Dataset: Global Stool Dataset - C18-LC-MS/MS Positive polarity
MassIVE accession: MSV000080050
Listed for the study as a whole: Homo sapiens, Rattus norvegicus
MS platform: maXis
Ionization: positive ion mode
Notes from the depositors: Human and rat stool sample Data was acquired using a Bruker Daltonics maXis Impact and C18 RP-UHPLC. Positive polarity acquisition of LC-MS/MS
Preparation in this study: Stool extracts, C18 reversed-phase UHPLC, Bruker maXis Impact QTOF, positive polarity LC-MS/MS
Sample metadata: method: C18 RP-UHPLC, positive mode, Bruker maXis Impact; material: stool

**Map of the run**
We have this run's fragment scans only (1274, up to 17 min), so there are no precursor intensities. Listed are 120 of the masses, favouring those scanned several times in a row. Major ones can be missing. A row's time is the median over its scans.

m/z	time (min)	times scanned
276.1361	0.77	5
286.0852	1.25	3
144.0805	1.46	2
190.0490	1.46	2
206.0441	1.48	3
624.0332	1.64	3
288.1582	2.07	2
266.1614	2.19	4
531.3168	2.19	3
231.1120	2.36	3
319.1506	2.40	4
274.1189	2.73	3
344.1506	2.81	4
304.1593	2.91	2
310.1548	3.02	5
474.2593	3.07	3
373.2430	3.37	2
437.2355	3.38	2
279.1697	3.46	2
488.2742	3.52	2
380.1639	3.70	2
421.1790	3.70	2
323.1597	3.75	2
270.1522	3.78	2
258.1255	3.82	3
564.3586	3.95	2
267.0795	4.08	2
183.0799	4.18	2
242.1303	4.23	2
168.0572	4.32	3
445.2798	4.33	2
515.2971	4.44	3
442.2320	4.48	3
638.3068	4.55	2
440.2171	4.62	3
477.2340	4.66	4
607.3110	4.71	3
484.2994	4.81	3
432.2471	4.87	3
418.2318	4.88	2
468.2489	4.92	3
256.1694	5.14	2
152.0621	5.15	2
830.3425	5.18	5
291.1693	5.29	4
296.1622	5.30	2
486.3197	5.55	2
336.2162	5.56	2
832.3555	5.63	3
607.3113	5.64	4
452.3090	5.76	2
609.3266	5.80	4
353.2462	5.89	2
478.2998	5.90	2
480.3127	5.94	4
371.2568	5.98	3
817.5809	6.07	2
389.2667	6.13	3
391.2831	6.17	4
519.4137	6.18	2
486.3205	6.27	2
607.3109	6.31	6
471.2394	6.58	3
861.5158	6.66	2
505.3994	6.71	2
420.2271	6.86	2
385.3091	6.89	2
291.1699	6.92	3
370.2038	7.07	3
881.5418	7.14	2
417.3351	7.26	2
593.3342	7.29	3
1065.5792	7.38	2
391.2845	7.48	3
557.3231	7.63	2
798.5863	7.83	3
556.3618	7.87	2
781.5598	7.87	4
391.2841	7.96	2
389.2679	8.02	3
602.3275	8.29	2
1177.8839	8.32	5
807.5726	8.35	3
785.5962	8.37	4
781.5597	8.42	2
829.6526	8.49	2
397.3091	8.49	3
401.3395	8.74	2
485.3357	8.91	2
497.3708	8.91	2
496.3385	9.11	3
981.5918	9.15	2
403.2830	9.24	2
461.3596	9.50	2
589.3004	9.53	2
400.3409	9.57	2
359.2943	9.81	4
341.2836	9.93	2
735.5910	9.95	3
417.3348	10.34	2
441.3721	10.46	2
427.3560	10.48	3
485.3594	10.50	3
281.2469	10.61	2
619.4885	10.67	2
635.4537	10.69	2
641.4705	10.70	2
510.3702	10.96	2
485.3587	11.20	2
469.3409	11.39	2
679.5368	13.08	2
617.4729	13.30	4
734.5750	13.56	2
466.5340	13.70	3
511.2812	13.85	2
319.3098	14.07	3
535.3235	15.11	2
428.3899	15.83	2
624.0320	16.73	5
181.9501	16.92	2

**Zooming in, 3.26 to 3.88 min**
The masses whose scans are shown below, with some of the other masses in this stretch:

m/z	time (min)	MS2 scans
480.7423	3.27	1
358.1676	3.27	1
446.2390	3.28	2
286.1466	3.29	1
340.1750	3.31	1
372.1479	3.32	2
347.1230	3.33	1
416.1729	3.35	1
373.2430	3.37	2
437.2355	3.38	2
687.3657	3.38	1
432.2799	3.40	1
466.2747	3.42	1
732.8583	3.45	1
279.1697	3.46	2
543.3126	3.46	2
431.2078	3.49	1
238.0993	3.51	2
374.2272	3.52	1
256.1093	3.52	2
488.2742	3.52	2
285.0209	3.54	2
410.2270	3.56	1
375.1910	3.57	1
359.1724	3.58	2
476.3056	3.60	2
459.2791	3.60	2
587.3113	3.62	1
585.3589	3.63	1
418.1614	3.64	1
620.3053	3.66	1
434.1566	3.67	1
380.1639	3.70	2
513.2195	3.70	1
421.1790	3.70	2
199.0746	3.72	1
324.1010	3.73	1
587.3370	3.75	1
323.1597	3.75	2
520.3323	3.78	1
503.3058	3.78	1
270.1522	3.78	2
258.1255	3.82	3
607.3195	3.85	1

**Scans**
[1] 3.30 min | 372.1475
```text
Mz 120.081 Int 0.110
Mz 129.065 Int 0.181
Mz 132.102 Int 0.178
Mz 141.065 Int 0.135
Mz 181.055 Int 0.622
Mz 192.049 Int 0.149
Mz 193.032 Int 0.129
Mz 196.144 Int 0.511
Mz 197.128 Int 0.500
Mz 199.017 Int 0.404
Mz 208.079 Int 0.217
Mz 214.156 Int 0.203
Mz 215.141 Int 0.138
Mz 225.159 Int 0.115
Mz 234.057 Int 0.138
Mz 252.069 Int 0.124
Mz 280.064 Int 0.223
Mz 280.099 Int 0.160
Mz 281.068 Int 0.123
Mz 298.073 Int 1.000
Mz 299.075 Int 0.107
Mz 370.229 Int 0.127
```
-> By mass alone: 141.065 C6H9N2O2+, 132.102 C6H14NO2+, 129.065 C5H9N2O2+, 120.081 C8H10N+.

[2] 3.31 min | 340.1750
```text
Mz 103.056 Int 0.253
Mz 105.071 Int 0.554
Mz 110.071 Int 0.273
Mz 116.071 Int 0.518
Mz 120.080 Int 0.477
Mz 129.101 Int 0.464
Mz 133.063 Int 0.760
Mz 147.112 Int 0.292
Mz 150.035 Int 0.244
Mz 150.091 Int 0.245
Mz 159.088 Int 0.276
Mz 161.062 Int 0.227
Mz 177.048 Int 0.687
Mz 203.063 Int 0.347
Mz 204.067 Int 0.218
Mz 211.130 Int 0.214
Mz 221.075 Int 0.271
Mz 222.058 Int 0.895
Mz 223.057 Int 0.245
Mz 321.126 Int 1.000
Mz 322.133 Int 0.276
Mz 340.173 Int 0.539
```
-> By mass alone: 147.112 C6H15N2O2+, 120.080 C8H10N+, 116.071 C5H10NO2+.

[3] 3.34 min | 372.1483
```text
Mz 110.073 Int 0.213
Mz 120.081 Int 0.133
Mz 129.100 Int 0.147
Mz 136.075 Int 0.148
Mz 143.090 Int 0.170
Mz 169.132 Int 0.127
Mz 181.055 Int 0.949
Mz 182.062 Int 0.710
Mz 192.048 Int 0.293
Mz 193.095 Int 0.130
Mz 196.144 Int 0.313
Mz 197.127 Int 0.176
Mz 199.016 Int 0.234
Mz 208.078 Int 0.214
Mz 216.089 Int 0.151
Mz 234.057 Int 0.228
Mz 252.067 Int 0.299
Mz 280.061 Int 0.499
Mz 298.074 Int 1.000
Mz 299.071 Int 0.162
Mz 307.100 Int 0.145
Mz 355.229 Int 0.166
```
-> Unassigned.

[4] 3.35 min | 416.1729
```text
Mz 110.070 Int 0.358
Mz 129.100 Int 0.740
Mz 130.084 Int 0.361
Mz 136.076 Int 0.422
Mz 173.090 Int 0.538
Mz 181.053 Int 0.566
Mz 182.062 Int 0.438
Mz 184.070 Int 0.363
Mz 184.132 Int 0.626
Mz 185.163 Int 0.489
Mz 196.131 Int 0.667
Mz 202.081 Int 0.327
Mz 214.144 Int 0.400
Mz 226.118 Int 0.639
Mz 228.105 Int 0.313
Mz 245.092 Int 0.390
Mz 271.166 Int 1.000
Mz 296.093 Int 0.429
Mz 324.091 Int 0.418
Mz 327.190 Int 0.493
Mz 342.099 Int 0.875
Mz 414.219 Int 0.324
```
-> By mass alone: 136.076 C8H10NO+, 110.070 C5H8N3+.

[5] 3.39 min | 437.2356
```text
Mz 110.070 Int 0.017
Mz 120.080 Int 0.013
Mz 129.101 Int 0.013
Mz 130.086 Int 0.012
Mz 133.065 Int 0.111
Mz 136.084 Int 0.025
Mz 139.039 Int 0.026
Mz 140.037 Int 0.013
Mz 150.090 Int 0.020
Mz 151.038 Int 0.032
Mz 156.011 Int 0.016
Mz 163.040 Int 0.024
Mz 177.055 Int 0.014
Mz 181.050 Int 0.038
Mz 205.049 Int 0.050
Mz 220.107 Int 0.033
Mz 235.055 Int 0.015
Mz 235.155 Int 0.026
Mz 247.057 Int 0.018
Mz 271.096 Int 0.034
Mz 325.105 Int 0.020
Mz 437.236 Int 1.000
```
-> By mass alone: 130.086 C6H12NO2+, 120.080 C8H10N+, 110.070 C5H8N3+.

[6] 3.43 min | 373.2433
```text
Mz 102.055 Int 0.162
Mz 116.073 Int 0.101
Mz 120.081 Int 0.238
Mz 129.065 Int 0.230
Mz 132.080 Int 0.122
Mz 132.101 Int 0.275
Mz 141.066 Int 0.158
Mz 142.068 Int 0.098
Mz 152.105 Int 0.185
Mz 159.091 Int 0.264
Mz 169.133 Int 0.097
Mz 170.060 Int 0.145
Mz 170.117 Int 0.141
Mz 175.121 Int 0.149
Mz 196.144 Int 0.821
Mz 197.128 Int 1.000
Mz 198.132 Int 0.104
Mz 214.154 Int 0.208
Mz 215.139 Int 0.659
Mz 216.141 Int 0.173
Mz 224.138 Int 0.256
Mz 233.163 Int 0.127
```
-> Likely formula C17H32N4O5 ([M+H]+, ion C17H33N4O5+). Estimated probability 0.83.

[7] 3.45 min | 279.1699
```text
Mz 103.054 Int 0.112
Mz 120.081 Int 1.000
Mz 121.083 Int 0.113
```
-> Tentatively 2-[[(2S)-2-amino-3-phenylpropanoyl]amino]hexanoic acid, CCCCC(NC(=O)C(N)Cc1ccccc1)C(=O)O or a related isomer (C15H22N2O3, [M+H]+). Estimated probability 0.52.

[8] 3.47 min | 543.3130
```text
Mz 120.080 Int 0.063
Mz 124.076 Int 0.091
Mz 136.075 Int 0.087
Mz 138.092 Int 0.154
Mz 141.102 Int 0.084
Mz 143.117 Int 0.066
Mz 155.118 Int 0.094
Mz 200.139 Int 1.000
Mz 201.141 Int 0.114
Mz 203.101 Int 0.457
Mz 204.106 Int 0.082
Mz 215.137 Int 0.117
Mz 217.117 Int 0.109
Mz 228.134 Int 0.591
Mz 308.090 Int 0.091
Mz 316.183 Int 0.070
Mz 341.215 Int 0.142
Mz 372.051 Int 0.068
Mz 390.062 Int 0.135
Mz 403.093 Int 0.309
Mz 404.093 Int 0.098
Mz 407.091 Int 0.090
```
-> By mass alone: 141.102 C7H13N2O+, 120.080 C8H10N+.

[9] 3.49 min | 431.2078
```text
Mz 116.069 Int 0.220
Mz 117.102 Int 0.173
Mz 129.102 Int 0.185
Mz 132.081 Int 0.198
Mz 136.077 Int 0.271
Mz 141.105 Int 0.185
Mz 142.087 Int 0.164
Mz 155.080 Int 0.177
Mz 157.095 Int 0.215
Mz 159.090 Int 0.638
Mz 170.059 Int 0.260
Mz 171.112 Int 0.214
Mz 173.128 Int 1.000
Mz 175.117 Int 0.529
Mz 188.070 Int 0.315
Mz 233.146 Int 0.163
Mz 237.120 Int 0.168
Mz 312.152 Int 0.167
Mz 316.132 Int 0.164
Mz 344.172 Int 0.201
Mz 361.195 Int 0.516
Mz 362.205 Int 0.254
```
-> By mass alone: 159.090 C10H11N2+, 142.087 C7H12NO2+, 132.081 C9H10N+, 117.102 C5H13N2O+.

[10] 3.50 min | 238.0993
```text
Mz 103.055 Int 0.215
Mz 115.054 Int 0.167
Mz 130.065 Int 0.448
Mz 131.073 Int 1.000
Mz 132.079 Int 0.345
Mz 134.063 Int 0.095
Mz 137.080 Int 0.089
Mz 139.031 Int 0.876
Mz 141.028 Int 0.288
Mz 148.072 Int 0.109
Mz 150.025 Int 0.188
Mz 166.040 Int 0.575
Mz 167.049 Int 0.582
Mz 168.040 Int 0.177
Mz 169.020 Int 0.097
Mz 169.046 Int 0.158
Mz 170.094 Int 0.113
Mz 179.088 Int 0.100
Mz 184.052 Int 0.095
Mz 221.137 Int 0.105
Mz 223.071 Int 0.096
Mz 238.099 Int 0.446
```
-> Composition C13H17ClNO+; not identified further. Estimated probability 1.00.

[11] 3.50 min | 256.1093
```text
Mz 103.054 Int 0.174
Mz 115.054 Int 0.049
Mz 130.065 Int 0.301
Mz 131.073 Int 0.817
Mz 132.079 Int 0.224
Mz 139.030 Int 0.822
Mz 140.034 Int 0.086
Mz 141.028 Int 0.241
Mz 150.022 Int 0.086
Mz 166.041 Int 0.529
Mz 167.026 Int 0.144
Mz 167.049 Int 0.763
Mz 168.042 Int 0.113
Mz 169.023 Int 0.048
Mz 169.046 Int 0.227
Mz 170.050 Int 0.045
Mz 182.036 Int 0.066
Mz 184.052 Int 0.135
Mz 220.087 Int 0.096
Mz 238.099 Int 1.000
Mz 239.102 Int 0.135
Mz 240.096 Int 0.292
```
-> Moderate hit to Radafaxine, CC1NC(C)(C)COC1(O)c1cccc(Cl)c1; C13H18ClNO2 as [M+H]+. The formula is firmer than the structure.

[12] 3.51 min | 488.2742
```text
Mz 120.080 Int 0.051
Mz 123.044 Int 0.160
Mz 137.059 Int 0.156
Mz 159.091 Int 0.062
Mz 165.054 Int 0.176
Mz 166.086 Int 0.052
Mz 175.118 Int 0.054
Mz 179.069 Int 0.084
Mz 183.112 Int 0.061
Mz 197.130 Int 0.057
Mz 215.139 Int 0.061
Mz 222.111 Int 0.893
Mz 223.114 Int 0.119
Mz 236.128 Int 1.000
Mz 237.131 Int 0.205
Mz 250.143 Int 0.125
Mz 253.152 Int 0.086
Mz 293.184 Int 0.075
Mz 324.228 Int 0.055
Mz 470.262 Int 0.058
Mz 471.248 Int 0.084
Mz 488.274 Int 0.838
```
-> Composition C26H38N3O6+; not identified further. Estimated probability 0.96.

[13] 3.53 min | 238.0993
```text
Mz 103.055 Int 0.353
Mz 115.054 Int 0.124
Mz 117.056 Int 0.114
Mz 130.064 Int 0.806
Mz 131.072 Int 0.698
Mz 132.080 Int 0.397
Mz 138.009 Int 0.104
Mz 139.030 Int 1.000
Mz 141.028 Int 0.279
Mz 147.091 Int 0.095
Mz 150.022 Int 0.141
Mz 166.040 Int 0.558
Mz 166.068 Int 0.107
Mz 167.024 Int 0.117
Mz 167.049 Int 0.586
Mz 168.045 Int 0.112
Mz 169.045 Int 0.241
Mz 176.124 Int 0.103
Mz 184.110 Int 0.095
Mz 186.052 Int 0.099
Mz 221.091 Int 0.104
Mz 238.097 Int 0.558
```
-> Comes out with scan 11, and the two masses fit one molecule, C13H18ClNO2, as [M+H]+ there and [M+H-H2O]+ here. The ion is then C13H17ClNO+.

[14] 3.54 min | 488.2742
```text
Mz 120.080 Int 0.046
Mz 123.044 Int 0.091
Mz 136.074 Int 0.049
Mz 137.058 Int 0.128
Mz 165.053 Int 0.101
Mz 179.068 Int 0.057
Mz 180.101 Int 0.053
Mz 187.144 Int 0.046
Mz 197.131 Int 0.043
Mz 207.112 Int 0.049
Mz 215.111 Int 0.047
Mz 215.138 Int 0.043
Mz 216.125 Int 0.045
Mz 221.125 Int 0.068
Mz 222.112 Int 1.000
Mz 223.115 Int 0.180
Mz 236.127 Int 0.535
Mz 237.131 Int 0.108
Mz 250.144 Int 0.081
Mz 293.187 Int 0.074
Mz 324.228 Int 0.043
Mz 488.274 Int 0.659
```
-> Composition C26H38N3O6+; not identified further. Estimated probability 0.96.

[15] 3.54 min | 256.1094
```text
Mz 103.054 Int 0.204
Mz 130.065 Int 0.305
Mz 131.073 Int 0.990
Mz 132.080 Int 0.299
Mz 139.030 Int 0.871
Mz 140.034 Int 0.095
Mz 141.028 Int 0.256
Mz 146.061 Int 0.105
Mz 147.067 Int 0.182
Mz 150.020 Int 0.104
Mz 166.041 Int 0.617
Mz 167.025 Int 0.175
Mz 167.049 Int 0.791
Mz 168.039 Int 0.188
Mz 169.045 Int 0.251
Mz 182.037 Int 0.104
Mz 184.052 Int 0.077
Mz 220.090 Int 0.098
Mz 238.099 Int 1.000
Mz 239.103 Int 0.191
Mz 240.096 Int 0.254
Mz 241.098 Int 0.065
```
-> Formula C13H18ClNO2, ion [M+H]+. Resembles Radafaxine (CC1NC(C)(C)COC1(O)c1cccc(Cl)c1) but not peak for peak; possibly an isomer.

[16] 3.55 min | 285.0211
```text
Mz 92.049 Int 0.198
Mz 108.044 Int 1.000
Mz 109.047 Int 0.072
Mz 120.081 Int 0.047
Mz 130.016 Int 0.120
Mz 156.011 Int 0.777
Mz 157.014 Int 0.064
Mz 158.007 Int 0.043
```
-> Putatively Sulfachloropyridazine (C10H9ClN4O2S, [M+H]+): Nc1ccc(S(=O)(=O)Nc2ccc(Cl)nn2)cc1

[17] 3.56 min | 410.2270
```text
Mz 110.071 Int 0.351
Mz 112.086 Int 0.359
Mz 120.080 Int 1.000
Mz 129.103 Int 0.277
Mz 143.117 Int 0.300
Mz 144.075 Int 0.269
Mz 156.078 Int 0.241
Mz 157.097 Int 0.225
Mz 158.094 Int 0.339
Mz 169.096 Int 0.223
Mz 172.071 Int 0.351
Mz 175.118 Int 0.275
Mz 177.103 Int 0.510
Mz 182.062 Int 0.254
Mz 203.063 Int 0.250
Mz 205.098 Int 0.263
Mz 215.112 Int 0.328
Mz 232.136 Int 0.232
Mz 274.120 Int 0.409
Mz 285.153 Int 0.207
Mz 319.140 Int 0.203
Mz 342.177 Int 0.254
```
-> By mass alone: 120.080 C8H10N+, 110.071 C5H8N3+.

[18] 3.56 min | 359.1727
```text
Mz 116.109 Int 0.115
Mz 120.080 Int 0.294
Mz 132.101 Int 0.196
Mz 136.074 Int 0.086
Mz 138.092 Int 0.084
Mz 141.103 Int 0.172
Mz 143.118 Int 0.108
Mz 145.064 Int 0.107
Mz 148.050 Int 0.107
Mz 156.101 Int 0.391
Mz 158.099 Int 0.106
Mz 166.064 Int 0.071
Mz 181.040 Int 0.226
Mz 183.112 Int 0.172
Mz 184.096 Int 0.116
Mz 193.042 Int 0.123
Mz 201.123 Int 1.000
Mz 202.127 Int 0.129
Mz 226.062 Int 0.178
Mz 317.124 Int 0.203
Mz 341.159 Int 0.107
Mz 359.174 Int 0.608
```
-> Losses from the precursor: C3H6 to 317.124. By mass alone: 143.118 C7H15N2O+, 120.080 C8H10N+. Candidate ion formulas, none certain: C18H23N4O4+ 0.11.

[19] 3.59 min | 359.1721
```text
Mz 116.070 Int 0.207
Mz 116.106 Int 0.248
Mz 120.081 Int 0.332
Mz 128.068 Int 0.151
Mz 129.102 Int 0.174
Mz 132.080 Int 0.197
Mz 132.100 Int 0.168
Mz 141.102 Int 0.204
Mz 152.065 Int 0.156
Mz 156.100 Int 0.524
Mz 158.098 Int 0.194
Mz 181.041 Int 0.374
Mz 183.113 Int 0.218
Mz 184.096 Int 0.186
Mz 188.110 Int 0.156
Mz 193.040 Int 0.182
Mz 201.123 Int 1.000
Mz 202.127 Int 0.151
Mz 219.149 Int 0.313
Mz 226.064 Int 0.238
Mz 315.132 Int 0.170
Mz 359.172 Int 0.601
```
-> By mass alone: 141.102 C7H13N2O+, 132.080 C9H10N+, 120.081 C8H10N+, 116.070 C5H10NO2+.

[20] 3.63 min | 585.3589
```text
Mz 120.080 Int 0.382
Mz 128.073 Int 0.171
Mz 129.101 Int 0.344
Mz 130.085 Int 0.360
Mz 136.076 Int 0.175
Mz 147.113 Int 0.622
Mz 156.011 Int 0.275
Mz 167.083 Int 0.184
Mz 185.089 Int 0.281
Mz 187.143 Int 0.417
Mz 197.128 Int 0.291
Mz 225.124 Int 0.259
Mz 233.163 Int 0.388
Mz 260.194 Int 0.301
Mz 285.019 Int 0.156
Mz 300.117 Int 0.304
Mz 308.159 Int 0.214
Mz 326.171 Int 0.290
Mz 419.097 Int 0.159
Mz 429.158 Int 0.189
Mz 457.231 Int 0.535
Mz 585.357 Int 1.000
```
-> By mass alone: 136.076 C8H10NO+, 120.080 C8H10N+.

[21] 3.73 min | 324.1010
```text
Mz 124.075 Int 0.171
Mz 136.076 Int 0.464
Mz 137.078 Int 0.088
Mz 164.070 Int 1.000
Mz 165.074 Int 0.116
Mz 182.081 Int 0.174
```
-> Tentative composition C14H18N3O4S+. Estimated probability 0.71.
Structure candidates for C14H17N3O4S [M+H]+, most likely first:
0.14 Cc1cc(=O)cc(C)n1CC(=O)NCCN1C(=O)CSC1=O
0.04 CC(=O)c1c(C)[nH]c(C(=O)NCCN2C(=O)CSC2=O)c1C
0.82 something else

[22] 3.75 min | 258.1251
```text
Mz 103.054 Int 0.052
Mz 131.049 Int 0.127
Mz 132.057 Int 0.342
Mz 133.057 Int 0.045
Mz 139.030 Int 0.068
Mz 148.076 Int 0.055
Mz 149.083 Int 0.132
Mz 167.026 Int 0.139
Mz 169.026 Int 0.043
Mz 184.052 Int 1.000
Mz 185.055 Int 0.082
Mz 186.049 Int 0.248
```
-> Likely formula C13H20ClNO2 ([M+H]+, ion C13H21ClNO2+). Estimated probability 0.98.
Structure candidates for C13H20ClNO2 [M+H]+, most likely first:
0.11 CC(NC(C)(C)C)C(O)c1ccc(O)c(Cl)c1
0.89 something else

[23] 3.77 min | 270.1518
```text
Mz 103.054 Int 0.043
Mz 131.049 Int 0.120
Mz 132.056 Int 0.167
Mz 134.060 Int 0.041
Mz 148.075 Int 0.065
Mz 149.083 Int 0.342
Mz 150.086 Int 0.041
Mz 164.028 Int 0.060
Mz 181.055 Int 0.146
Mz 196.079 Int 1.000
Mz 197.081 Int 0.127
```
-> Likely formula C14H23NO2S ([M+H]+, ion C14H24NO2S+). Estimated probability 0.99.

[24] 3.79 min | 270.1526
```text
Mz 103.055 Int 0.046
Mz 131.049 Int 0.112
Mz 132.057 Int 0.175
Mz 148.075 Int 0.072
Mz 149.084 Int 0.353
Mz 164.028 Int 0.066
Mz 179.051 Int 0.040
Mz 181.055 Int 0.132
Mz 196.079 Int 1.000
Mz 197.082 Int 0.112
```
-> Likely formula C14H23NO2S ([M+H]+, ion C14H24NO2S+). Estimated probability 0.99.

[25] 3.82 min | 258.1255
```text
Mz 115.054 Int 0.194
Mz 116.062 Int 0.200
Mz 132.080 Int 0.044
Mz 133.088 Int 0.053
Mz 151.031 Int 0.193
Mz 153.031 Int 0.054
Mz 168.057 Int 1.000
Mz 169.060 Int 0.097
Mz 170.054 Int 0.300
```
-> Likely formula C13H20ClNO2 ([M+H]+, ion C13H21ClNO2+). Estimated probability 0.95.
Structure candidates for C13H20ClNO2 [M+H]+, most likely first:
0.39 CC(NC(C)(C)CO)C(O)c1cccc(Cl)c1
0.61 something else

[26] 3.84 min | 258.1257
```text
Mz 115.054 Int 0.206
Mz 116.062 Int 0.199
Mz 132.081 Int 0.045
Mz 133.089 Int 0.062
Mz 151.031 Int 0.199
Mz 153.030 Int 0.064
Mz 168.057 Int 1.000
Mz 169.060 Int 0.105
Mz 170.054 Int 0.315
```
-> Likely formula C13H20ClNO2 ([M+H]+, ion C13H21ClNO2+). Estimated probability 0.95.
Structure candidates for C13H20ClNO2 [M+H]+, most likely first:
0.39 CC(NC(C)(C)CO)C(O)c1cccc(Cl)c1
0.61 something else

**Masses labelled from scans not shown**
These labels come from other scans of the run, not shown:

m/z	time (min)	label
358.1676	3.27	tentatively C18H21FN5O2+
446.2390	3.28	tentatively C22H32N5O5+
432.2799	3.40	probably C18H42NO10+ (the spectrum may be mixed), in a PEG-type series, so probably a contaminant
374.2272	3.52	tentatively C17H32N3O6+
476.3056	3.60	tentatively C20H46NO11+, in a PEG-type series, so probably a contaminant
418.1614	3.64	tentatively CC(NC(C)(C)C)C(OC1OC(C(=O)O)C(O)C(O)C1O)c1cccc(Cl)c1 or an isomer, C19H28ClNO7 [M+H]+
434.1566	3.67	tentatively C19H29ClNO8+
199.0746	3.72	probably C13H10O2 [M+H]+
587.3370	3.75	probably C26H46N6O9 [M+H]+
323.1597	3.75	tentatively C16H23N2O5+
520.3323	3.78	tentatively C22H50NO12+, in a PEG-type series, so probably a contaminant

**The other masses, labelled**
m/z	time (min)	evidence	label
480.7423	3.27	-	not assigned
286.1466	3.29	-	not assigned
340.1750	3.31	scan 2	not assigned
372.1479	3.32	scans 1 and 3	not assigned
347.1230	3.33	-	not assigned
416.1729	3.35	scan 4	not assigned
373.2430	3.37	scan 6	probably C17H32N4O5 [M+H]+
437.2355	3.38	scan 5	not assigned
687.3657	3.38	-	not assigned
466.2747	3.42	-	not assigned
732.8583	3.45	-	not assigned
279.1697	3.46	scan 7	tentatively 2-[[(2S)-2-amino-3-phenylpropanoyl]amino]hexanoic acid or an isomer, C15H22N2O3 [M+H]+
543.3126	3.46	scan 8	not assigned
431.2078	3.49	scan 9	not assigned
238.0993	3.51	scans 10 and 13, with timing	probably [M+H-H2O]+ of the molecule that gives 256.1093 (tentatively Radafaxine or an isomer)
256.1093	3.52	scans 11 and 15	tentatively Radafaxine or an isomer, C13H18ClNO2 [M+H]+
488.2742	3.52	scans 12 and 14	C26H38N3O6+
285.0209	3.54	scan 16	putatively Sulfachloropyridazine, C10H9ClN4O2S [M+H]+, often an added standard
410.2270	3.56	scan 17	not assigned
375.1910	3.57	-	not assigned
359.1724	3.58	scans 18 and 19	not assigned
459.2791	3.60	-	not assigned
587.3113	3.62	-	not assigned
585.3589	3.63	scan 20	not assigned
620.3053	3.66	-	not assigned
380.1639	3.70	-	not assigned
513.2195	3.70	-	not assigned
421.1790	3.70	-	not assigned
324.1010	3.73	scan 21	tentatively C14H18N3O4S+
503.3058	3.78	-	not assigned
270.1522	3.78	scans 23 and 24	probably C14H23NO2S [M+H]+
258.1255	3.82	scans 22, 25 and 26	probably C13H20ClNO2 [M+H]+
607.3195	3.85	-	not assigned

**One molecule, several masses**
- At 3.52 min, 2 masses probably come from one molecule, tentatively Radafaxine or an isomer (C13H18ClNO2): 256.1093 [M+H]+ and 238.0993 [M+H-H2O]+.